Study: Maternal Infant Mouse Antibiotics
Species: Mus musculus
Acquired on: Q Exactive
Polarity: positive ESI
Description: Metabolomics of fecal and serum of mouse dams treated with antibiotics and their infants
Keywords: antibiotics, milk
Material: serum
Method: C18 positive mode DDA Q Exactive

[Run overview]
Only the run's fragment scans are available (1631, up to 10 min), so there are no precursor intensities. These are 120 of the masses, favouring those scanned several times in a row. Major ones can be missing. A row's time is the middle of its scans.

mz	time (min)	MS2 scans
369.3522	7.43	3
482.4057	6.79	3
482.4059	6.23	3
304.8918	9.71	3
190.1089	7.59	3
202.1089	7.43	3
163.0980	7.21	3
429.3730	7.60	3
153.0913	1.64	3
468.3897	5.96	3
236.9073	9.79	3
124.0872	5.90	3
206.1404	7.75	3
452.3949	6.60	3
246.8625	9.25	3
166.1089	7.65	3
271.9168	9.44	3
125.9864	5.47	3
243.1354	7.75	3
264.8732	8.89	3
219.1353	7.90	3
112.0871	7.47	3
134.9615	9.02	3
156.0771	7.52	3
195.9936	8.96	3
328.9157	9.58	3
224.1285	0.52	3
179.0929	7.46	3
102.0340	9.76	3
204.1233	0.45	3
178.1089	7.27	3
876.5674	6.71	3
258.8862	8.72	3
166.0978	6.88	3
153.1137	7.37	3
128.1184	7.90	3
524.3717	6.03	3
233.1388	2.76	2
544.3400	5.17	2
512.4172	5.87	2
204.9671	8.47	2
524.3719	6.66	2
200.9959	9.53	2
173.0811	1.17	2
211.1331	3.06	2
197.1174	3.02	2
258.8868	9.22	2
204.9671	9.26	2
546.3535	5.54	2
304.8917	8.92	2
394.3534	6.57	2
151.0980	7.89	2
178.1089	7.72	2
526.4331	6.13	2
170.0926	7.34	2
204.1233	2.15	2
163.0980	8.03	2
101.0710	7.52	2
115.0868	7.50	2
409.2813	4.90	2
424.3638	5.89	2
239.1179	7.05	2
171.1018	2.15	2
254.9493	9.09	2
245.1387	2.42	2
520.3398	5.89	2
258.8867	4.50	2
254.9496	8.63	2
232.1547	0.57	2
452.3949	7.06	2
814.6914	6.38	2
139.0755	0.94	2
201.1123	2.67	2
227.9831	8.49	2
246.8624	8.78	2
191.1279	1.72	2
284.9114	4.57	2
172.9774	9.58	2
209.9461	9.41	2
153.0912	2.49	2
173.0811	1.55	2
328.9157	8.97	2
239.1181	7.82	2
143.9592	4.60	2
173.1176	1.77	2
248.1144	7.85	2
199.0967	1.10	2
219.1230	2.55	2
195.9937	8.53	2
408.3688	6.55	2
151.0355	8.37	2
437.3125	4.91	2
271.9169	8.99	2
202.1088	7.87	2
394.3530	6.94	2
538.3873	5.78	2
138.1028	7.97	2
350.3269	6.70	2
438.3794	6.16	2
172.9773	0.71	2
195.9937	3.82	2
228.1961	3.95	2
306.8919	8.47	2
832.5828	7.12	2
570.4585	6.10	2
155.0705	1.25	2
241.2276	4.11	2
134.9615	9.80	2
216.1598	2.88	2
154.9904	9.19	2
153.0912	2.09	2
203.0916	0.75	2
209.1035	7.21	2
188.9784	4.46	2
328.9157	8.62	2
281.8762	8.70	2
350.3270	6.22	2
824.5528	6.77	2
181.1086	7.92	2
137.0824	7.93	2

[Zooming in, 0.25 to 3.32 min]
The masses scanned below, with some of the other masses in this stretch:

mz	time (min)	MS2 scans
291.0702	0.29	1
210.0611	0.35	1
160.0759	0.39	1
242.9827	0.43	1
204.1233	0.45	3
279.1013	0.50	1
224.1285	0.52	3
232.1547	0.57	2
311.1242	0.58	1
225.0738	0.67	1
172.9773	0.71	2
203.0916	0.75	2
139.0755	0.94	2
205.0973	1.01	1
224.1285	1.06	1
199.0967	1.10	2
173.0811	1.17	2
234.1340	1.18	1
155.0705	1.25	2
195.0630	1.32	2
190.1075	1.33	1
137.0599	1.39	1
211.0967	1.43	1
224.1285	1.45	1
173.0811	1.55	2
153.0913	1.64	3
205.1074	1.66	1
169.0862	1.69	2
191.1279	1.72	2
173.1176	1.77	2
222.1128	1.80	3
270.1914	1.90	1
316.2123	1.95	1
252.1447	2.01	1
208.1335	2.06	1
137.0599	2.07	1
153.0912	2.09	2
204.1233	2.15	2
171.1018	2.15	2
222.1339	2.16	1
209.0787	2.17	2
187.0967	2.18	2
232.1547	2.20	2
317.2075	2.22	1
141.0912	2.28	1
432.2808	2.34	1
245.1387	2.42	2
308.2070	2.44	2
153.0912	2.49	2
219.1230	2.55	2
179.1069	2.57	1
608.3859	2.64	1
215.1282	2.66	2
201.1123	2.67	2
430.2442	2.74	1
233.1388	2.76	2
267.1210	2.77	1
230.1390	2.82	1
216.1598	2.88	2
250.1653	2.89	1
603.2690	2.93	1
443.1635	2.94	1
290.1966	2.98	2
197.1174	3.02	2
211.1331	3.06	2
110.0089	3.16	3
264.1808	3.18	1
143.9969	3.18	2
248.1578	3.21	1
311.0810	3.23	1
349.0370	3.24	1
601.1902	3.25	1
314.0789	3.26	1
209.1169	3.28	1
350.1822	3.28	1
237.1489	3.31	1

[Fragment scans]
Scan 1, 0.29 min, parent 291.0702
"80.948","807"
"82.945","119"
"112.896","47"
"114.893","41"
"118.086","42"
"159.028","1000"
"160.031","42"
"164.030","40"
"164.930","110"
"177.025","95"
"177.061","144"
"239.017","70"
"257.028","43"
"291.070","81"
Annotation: Ion formula probably C10H12N4NaO5+.
Peaks: m/z 159.028 C5H4N4NaO+; m/z 164.030 C3H6N3O5+; m/z 177.061 C4H9N4O4+; m/z 291.070 C10H12N4NaO5+ (precursor)
Possible structures for C10H12N4O5 [M+Na]+ (probability): Inosine, O=c1nc[nH]c2c1ncn2C1OC(CO)C(O)C1O: 0.36; Allopurinol riboside, OCC1OC(n2ncc3c(O)ncnc32)C(O)C1O: 0.03; none of these: 0.61

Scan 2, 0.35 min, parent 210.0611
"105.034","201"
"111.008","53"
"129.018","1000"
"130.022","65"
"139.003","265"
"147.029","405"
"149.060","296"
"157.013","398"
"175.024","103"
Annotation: [M+NH4]+, C6H8O7, O=C(O)CC(O)(CC(=O)O)C(=O)O, Citric acid [level 2].
Peaks: m/z 111.008 C5H3O3+; m/z 129.018 C5H5O4+; m/z 147.029 C5H7O5+; m/z 157.013 C6H5O5+; m/z 175.024 C6H7O6+

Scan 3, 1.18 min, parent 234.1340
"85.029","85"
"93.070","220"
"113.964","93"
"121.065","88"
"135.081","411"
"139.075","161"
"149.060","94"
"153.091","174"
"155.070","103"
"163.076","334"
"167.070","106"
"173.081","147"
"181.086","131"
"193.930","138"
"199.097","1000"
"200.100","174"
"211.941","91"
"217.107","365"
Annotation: Ion formula C10H20NO5+; adduct and structure open.
Peaks: m/z 85.029 C4H5O2+; m/z 93.070 C7H9+; m/z 121.065 C8H9O+; m/z 135.081 C9H11O+; m/z 139.075 C8H11O2+; m/z 149.060 C9H9O2+; m/z 153.091 C9H13O2+; m/z 155.070 C8H11O3+; m/z 163.076 C10H11O2+; m/z 167.070 C9H11O3+; m/z 173.081 C8H13O4+; m/z 181.086 C10H13O3+; m/z 199.097 C10H15O4+; m/z 217.107 C10H17O5+

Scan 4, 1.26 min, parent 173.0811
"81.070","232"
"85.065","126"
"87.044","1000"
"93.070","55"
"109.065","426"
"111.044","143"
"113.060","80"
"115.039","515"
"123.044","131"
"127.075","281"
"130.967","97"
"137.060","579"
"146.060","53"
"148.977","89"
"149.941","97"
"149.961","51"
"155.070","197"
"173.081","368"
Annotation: Ion formula C8H13O4+; adduct and structure open.
Peaks: m/z 81.070 C6H9+; m/z 85.065 C5H9O+; m/z 87.044 C4H7O2+; m/z 93.070 C7H9+; m/z 109.065 C7H9O+; m/z 111.044 C6H7O2+; m/z 113.060 C6H9O2+; m/z 115.039 C5H7O3+; m/z 123.044 C7H7O2+; m/z 127.075 C7H11O2+; m/z 137.060 C8H9O2+; m/z 155.070 C8H11O3+; m/z 173.081 C8H13O4+ (precursor)

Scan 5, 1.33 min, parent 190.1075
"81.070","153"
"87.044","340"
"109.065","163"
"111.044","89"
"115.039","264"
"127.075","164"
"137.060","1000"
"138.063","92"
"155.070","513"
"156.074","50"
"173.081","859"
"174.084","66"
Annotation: Ion formula C8H16NO4+; adduct and structure open.
Peaks: m/z 81.070 C6H9+; m/z 87.044 C4H7O2+; m/z 109.065 C7H9O+; m/z 111.044 C6H7O2+; m/z 115.039 C5H7O3+; m/z 127.075 C7H11O2+; m/z 137.060 C8H9O2+; m/z 155.070 C8H11O3+; m/z 173.081 C8H13O4+

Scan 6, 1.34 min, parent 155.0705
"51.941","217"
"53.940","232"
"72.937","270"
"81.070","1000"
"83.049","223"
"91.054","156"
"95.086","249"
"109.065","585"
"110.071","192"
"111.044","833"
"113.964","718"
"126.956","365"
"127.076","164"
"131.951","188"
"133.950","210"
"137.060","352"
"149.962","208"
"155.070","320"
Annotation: Ion formula C8H11O3+; adduct and structure open.
Peaks: m/z 81.070 C6H9+; m/z 83.049 C5H7O+; m/z 91.054 C7H7+; m/z 109.065 C7H9O+; m/z 111.044 C6H7O2+; m/z 127.076 C7H11O2+; m/z 137.060 C8H9O2+; m/z 155.070 C8H11O3+ (precursor)

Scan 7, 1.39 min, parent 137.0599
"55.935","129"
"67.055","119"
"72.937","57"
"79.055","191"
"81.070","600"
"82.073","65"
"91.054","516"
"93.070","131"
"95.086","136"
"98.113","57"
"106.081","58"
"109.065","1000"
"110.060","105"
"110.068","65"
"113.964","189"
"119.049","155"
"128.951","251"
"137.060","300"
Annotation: Ion formula C8H9O2+; adduct and structure open.
Peaks: m/z 67.055 C5H7+; m/z 79.055 C6H7+; m/z 81.070 C6H9+; m/z 91.054 C7H7+; m/z 93.070 C7H9+; m/z 109.065 C7H9O+; m/z 119.049 C8H7O+; m/z 137.060 C8H9O2+ (precursor)

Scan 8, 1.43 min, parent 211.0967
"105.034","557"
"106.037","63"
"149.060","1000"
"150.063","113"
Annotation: Likely formula C11H14O4 ([M+H]+, ion C11H15O4+). Class: Benzene and substituted derivatives.
Peaks: m/z 105.034 C7H5O+; m/z 149.060 C9H9O2+
Possible structures for C11H14O4 [M+H]+ (probability): 2-(2-Hydroxyethoxy)ethyl benzoate, O=C(OCCOCCO)c1ccccc1: 0.57; none of these: 0.43

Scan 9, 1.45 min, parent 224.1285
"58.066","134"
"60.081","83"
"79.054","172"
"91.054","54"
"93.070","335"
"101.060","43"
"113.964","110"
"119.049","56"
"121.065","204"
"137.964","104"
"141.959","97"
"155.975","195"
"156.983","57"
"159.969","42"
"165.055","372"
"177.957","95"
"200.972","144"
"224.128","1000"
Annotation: Ion formula C12H18NO3+; adduct and structure open.
Peaks: m/z 58.066 C3H8N+; m/z 60.081 C3H10N+; m/z 79.054 C6H7+; m/z 91.054 C7H7+; m/z 93.070 C7H9+; m/z 101.060 C5H9O2+; m/z 119.049 C8H7O+; m/z 121.065 C8H9O+; m/z 165.055 C9H9O3+; m/z 224.128 C12H18NO3+ (precursor)

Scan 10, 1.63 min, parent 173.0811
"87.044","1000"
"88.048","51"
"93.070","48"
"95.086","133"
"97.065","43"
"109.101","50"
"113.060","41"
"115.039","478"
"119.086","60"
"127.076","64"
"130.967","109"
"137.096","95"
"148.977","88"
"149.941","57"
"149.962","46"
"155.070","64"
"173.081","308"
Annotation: Ion formula C8H13O4+; adduct and structure open.
Peaks: m/z 87.044 C4H7O2+; m/z 93.070 C7H9+; m/z 95.086 C7H11+; m/z 97.065 C6H9O+; m/z 113.060 C6H9O2+; m/z 115.039 C5H7O3+; m/z 127.076 C7H11O2+; m/z 155.070 C8H11O3+; m/z 173.081 C8H13O4+ (precursor)

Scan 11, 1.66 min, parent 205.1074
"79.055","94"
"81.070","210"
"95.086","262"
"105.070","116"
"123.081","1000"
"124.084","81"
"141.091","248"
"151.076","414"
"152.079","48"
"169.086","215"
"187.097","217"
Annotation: Likely formula C9H16O5 ([M+H]+, ion C9H17O5+).
Peaks: m/z 79.055 C6H7+; m/z 81.070 C6H9+; m/z 95.086 C7H11+; m/z 105.070 C8H9+; m/z 123.081 C8H11O+; m/z 141.091 C8H13O2+; m/z 151.076 C9H11O2+; m/z 169.086 C9H13O3+; m/z 187.097 C9H15O4+

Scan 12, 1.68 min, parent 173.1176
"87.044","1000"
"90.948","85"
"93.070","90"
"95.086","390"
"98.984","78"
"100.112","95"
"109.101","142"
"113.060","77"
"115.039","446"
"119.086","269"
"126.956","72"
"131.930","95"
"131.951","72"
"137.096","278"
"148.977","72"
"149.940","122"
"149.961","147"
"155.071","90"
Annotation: Ion formula C9H17O3+; adduct and structure open.
Peaks: m/z 87.044 C4H7O2+; m/z 93.070 C7H9+; m/z 95.086 C7H11+; m/z 109.101 C8H13+; m/z 113.060 C6H9O2+; m/z 115.039 C5H7O3+; m/z 119.086 C9H11+; m/z 137.096 C9H13O+

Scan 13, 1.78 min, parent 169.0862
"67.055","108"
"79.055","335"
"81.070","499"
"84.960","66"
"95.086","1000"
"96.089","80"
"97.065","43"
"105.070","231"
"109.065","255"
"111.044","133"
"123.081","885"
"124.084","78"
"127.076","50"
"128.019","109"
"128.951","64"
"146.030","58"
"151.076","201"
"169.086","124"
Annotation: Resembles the [M+H]+ spectrum of Terrein (CCCC1CC(=O)C(=O)C1=O, m/z 155.0703); the precursor differs by +CH2. (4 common, 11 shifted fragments) Ion C9H13O3+, neutral C9H12O3. Suggests one more CH2 (methylated form or homolog). The scaffold is a hypothesis.
Peaks: m/z 67.055 C5H7+; m/z 79.055 C6H7+; m/z 81.070 C6H9+; m/z 95.086 C7H11+; m/z 97.065 C6H9O+; m/z 105.070 C8H9+; m/z 109.065 C7H9O+; m/z 111.044 C6H7O2+; m/z 123.081 C8H11O+; m/z 127.076 C7H11O2+; m/z 151.076 C9H11O2+; m/z 169.086 C9H13O3+ (precursor)

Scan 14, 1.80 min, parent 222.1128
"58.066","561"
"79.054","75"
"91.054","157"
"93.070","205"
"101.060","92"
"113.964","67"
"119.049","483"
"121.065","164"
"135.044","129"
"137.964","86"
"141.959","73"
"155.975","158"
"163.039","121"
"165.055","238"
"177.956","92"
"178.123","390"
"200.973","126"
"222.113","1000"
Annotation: Ion formula C12H16NO3+; adduct and structure open.
Peaks: m/z 58.066 C3H8N+; m/z 79.054 C6H7+; m/z 91.054 C7H7+; m/z 93.070 C7H9+; m/z 101.060 C5H9O2+; m/z 119.049 C8H7O+; m/z 121.065 C8H9O+; m/z 135.044 C8H7O2+; m/z 163.039 C9H7O3+; m/z 165.055 C9H9O3+; m/z 178.123 C11H16NO+; m/z 222.113 C12H16NO3+ (precursor)

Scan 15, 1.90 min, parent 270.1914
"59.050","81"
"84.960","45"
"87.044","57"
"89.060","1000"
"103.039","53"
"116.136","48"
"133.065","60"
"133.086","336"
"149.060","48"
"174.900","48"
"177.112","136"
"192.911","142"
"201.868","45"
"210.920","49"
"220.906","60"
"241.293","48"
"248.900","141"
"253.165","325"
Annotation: Likely formula C11H24O6 ([M+NH4]+, ion C11H28NO6+).
Peaks: m/z 59.050 C3H7O+; m/z 87.044 C4H7O2+; m/z 89.060 C4H9O2+; m/z 103.039 C4H7O3+; m/z 133.065 C9H9O+; m/z 133.086 C6H13O3+; m/z 177.112 C8H17O4+; m/z 253.165 C11H25O6+
Possible structures for C11H24O6 [M+NH4]+ (probability): CC(CO)OCCOCCOCCOCCO (in silico): 0.10; CC(O)COCCOCCOCCOCCO: 0.10; 2,5,8,11,14-Pentaoxahexadecan-16-ol, COCCOCCOCCOCCOCCO: 0.07; none of these: 0.73

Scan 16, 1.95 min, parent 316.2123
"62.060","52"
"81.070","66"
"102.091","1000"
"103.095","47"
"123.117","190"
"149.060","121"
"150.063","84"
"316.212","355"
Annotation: Likely formula C16H29NO5 ([M+H]+, ion C16H30NO5+).
Peaks: m/z 62.060 C2H8NO+; m/z 81.070 C6H9+; m/z 102.091 C5H12NO+; m/z 123.117 C9H15+; m/z 149.060 C9H9O2+; m/z 316.212 C16H30NO5+ (precursor)
Possible structures for C16H29NO5 [M+H]+ (probability): COC(=O)CCC(=O)OCCN1C(C)(C)CC(O)CC1(C)C: 0.10; CC1(C)CC(OC(=O)CCCC(=O)O)CC(C)(C)N1CCO (in silico): 0.03; COC(=O)CCC(=O)OC1CC(C)(C)N(CCO)C(C)(C)C1 (in silico): 0.03; none of these: 0.84

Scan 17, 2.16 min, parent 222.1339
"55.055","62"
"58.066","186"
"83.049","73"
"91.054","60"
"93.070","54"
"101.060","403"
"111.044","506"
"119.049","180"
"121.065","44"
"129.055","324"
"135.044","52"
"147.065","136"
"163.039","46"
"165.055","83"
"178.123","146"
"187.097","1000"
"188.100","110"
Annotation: Likely formula C9H16O5 ([M+NH4]+, ion C9H20NO5+).
Peaks: m/z 55.055 C4H7+; m/z 83.049 C5H7O+; m/z 91.054 C7H7+; m/z 93.070 C7H9+; m/z 101.060 C5H9O2+; m/z 111.044 C6H7O2+; m/z 119.049 C8H7O+; m/z 121.065 C8H9O+; m/z 129.055 C6H9O3+; m/z 147.065 C6H11O4+; m/z 187.097 C9H15O4+

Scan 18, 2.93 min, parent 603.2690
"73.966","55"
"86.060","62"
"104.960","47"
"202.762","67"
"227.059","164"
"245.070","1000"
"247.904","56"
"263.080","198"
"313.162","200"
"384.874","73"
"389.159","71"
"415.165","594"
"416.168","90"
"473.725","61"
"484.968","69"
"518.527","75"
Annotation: By mass alone: 86.060 C4H8NO+. Ranked ion formulas (unconfirmed): C32H40N2NaO8+ 0.10. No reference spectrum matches.

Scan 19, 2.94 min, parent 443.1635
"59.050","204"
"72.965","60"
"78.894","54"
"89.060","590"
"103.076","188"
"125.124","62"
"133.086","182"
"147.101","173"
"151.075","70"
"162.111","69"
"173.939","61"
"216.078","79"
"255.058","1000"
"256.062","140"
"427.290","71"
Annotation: By mass alone: 147.101 C7H15O3+, 133.086 C6H13O3+, 103.076 C5H11O2+, 89.060 C4H9O2+, 59.050 C3H7O+. Formula: undetermined. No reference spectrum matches.

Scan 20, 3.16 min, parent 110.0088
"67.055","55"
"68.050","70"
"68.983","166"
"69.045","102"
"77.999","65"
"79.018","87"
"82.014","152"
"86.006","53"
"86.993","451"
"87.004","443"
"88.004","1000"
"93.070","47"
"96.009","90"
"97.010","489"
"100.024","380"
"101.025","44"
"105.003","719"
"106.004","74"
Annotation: Likely magnesium adduct ion: MgC3H4NO2+. A better scan would help confirm this.

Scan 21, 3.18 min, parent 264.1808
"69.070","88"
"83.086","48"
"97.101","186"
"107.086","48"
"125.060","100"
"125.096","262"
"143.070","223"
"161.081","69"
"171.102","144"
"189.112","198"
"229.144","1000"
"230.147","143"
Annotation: Tentatively 9-(3-hydroxypropoxy)-9-oxononanoic acid, O=C(O)CCCCCCCC(=O)OCCCO or a related isomer (C12H22O5, [M+NH4]+).
Peaks: m/z 69.070 C5H9+; m/z 83.086 C6H11+; m/z 97.101 C7H13+; m/z 107.086 C8H11+; m/z 125.060 C7H9O2+; m/z 125.096 C8H13O+; m/z 143.070 C7H11O3+; m/z 161.081 C7H13O4+; m/z 171.102 C9H15O3+; m/z 189.112 C9H17O4+; m/z 229.144 C12H21O4+
Possible structures for C12H22O5 [M+NH4]+ (probability): 9-(3-hydroxypropoxy)-9-oxononanoic acid, O=C(O)CCCCCCCC(=O)OCCCO: 0.31; 9-(2-hydroxypropoxy)-9-oxononanoic acid, CC(O)COC(=O)CCCCCCCC(=O)O: 0.19; none of these: 0.50

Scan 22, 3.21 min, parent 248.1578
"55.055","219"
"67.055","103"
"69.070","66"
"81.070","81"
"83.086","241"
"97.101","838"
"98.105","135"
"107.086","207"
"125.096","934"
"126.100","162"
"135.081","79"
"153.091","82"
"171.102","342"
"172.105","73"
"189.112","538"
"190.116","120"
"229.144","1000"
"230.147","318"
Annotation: Formula: undetermined. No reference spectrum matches.

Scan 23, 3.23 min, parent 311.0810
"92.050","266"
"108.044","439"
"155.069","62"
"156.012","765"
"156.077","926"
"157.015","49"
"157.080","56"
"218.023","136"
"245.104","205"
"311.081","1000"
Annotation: C12H14N4O4S, seen as [M+H]+. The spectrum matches Sulfadimethoxine, COc1cc(NS(=O)(=O)c2ccc(N)cc2)nc(OC)n1 (MSI level 2). The spectrum does not separate it from Sulfadoxine (COc1ncnc(NS(=O)(=O)c2ccc(N)cc2)c1OC).
Peaks: m/z 92.050 C6H6N+; m/z 108.044 C6H6NO+; m/z 156.012 C6H6NO2S+; m/z 156.077 C6H10N3O2+; m/z 218.023 C6H8N3O4S+; m/z 245.104 C12H13N4O2+; m/z 311.081 C12H15N4O4S+ (precursor)

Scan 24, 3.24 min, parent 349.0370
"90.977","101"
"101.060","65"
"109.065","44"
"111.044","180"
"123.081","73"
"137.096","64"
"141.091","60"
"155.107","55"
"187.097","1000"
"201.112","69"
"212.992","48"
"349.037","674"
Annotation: Appears at about the same time as scan 23, and the two masses fit one molecule, C12H14N4O4S, as [M+H]+ there and [M+K]+ here. So this ion is probably C12H14KN4O4S+.

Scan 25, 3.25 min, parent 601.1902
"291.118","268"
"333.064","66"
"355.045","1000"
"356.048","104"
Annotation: Ion formula probably C26H42KO9S2+. Another ion of the same compound would help confirm this.
Peaks: m/z 333.064 C13H17O8S+; m/z 355.045 C14H20KO4S2+

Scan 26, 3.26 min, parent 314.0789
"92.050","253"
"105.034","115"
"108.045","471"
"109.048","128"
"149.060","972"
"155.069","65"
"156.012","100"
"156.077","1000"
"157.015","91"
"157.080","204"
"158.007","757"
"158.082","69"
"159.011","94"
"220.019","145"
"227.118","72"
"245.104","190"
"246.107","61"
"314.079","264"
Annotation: By mass alone: 156.077 C6H10N3O2+, 108.045 C6H6NO+, 92.050 C6H6N+. Formula: undetermined. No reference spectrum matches.

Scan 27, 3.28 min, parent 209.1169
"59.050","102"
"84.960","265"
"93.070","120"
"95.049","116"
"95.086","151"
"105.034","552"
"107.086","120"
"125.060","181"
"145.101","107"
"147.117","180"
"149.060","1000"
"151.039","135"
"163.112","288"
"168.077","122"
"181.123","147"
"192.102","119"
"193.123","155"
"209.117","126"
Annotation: Likely formula C12H16O3 ([M+H]+, ion C12H17O3+).
Peaks: m/z 59.050 C3H7O+; m/z 93.070 C7H9+; m/z 95.049 C6H7O+; m/z 95.086 C7H11+; m/z 105.034 C7H5O+; m/z 107.086 C8H11+; m/z 125.060 C7H9O2+; m/z 145.101 C11H13+; m/z 147.117 C11H15+; m/z 149.060 C9H9O2+; m/z 151.039 C8H7O3+; m/z 163.112 C11H15O+; m/z 181.123 C11H17O2+; m/z 209.117 C12H17O3+ (precursor)

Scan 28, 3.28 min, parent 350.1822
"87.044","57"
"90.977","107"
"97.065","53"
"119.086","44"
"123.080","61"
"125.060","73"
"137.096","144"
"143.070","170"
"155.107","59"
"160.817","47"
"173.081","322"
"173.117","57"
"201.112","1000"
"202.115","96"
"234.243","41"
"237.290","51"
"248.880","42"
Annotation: Likely formula C15H24O8 ([M+NH4]+, ion C15H28NO8+). A better scan would help confirm this.
Peaks: m/z 87.044 C4H7O2+; m/z 97.065 C6H9O+; m/z 119.086 C9H11+; m/z 123.080 C8H11O+; m/z 125.060 C7H9O2+; m/z 137.096 C9H13O+; m/z 143.070 C7H11O3+; m/z 155.107 C9H15O2+; m/z 173.081 C8H13O4+; m/z 173.117 C9H17O3+; m/z 201.112 C10H17O4+
Possible structures for C15H24O8 [M+NH4]+ (probability): CC(C)(COC(=O)CCCC(=O)O)COC(=O)CCCC(=O)O (in silico): 0.08; COC(=O)CCC(=O)OCC(C)(C)COC(=O)CCC(=O)OC (in silico): 0.03; none of these: 0.89

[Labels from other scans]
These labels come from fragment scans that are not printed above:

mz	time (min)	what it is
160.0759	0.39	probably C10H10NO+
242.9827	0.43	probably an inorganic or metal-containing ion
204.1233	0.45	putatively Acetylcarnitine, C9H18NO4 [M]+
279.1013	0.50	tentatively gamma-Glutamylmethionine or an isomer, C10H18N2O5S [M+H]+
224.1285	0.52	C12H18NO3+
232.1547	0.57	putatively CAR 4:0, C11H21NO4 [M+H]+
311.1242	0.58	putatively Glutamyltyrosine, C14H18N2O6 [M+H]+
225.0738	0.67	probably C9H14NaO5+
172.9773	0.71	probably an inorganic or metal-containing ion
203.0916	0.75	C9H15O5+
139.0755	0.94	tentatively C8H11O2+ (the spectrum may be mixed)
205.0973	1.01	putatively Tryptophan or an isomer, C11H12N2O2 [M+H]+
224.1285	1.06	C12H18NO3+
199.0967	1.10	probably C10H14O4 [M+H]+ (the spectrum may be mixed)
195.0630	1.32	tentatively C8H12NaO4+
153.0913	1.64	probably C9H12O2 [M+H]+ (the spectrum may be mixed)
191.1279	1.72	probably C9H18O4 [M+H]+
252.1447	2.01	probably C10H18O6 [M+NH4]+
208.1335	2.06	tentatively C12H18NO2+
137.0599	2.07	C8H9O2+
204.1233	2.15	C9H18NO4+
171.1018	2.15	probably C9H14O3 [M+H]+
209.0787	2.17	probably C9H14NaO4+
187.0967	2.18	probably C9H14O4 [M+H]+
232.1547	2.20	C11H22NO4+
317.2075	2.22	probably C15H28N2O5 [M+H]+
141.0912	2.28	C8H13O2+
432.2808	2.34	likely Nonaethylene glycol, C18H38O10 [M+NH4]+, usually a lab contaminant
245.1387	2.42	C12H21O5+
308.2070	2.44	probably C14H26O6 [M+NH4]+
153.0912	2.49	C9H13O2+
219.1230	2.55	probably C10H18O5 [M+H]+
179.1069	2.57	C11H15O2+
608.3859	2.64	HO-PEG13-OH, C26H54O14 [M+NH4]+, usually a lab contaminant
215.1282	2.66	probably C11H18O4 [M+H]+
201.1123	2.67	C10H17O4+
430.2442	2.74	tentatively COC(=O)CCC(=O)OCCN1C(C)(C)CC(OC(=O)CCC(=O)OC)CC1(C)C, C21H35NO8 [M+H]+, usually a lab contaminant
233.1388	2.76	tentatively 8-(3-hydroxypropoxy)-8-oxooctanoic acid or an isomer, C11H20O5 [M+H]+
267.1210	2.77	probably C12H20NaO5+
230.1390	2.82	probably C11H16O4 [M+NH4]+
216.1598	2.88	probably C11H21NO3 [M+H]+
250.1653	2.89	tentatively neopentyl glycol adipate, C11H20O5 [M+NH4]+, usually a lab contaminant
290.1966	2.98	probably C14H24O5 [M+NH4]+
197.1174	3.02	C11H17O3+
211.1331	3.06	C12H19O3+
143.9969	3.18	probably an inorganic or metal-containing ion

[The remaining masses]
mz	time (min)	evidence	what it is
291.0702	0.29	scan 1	tentatively C10H12N4NaO5+
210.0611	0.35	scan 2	putatively Citric acid, C6H8O7 [M+NH4]+
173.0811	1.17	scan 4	C8H13O4+
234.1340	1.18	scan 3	C10H20NO5+
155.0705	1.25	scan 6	C8H11O3+
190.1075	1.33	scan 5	C8H16NO4+
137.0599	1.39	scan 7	C8H9O2+
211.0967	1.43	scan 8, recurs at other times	probably C11H14O4 [M+H]+ (perhaps background, or a peak's tail)
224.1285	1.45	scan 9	C12H18NO3+
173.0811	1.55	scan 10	C8H13O4+
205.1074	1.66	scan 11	probably C9H16O5 [M+H]+
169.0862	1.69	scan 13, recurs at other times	probably C9H12O3 [M+H]+ (perhaps background, or a peak's tail)
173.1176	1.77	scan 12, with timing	probably [M+H-H2O]+ of the molecule that gives 191.1279 (C9H18O4)
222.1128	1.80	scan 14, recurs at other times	C12H16NO3+ (perhaps background, or a peak's tail)
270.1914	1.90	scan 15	probably C11H24O6 [M+NH4]+
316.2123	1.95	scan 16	probably C16H29NO5 [M+H]+
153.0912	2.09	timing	probably [M+H-H2O]+ of the molecule that gives 171.1018 (C9H14O3)
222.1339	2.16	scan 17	probably C9H16O5 [M+NH4]+
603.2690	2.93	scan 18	unknown
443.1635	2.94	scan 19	unknown
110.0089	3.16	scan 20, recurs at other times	probably a magnesium adduct ion (perhaps background, or a peak's tail)
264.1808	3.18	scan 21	tentatively 9-(3-hydroxypropoxy)-9-oxononanoic acid or an isomer, C12H22O5 [M+NH4]+, usually a lab contaminant
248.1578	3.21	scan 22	unknown
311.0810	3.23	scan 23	putatively Sulfadimethoxine or an isomer, C12H14N4O4S [M+H]+, often an added standard
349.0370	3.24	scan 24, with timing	probably [M+K]+ of the molecule that gives 311.0810 (putatively Sulfadimethoxine or an isomer), often an added standard
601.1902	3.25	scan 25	tentatively C26H42KO9S2+
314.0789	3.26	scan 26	unknown
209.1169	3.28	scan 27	probably C12H16O3 [M+H]+
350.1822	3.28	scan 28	probably C15H24O8 [M+NH4]+
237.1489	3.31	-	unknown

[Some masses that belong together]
- At 1.72 min, 2 masses probably come from one molecule, C9H18O4: 191.1279 [M+H]+ and 173.1176 [M+H-H2O]+.
- At 2.15 min, 2 masses probably come from one molecule, C9H14O3: 171.1018 [M+H]+ and 153.0912 [M+H-H2O]+.
- At 3.23 min, 2 masses probably come from one molecule, putatively Sulfadimethoxine or an isomer (C12H14N4O4S), often an added standard: 311.0810 [M+H]+ and 349.0370 [M+K]+.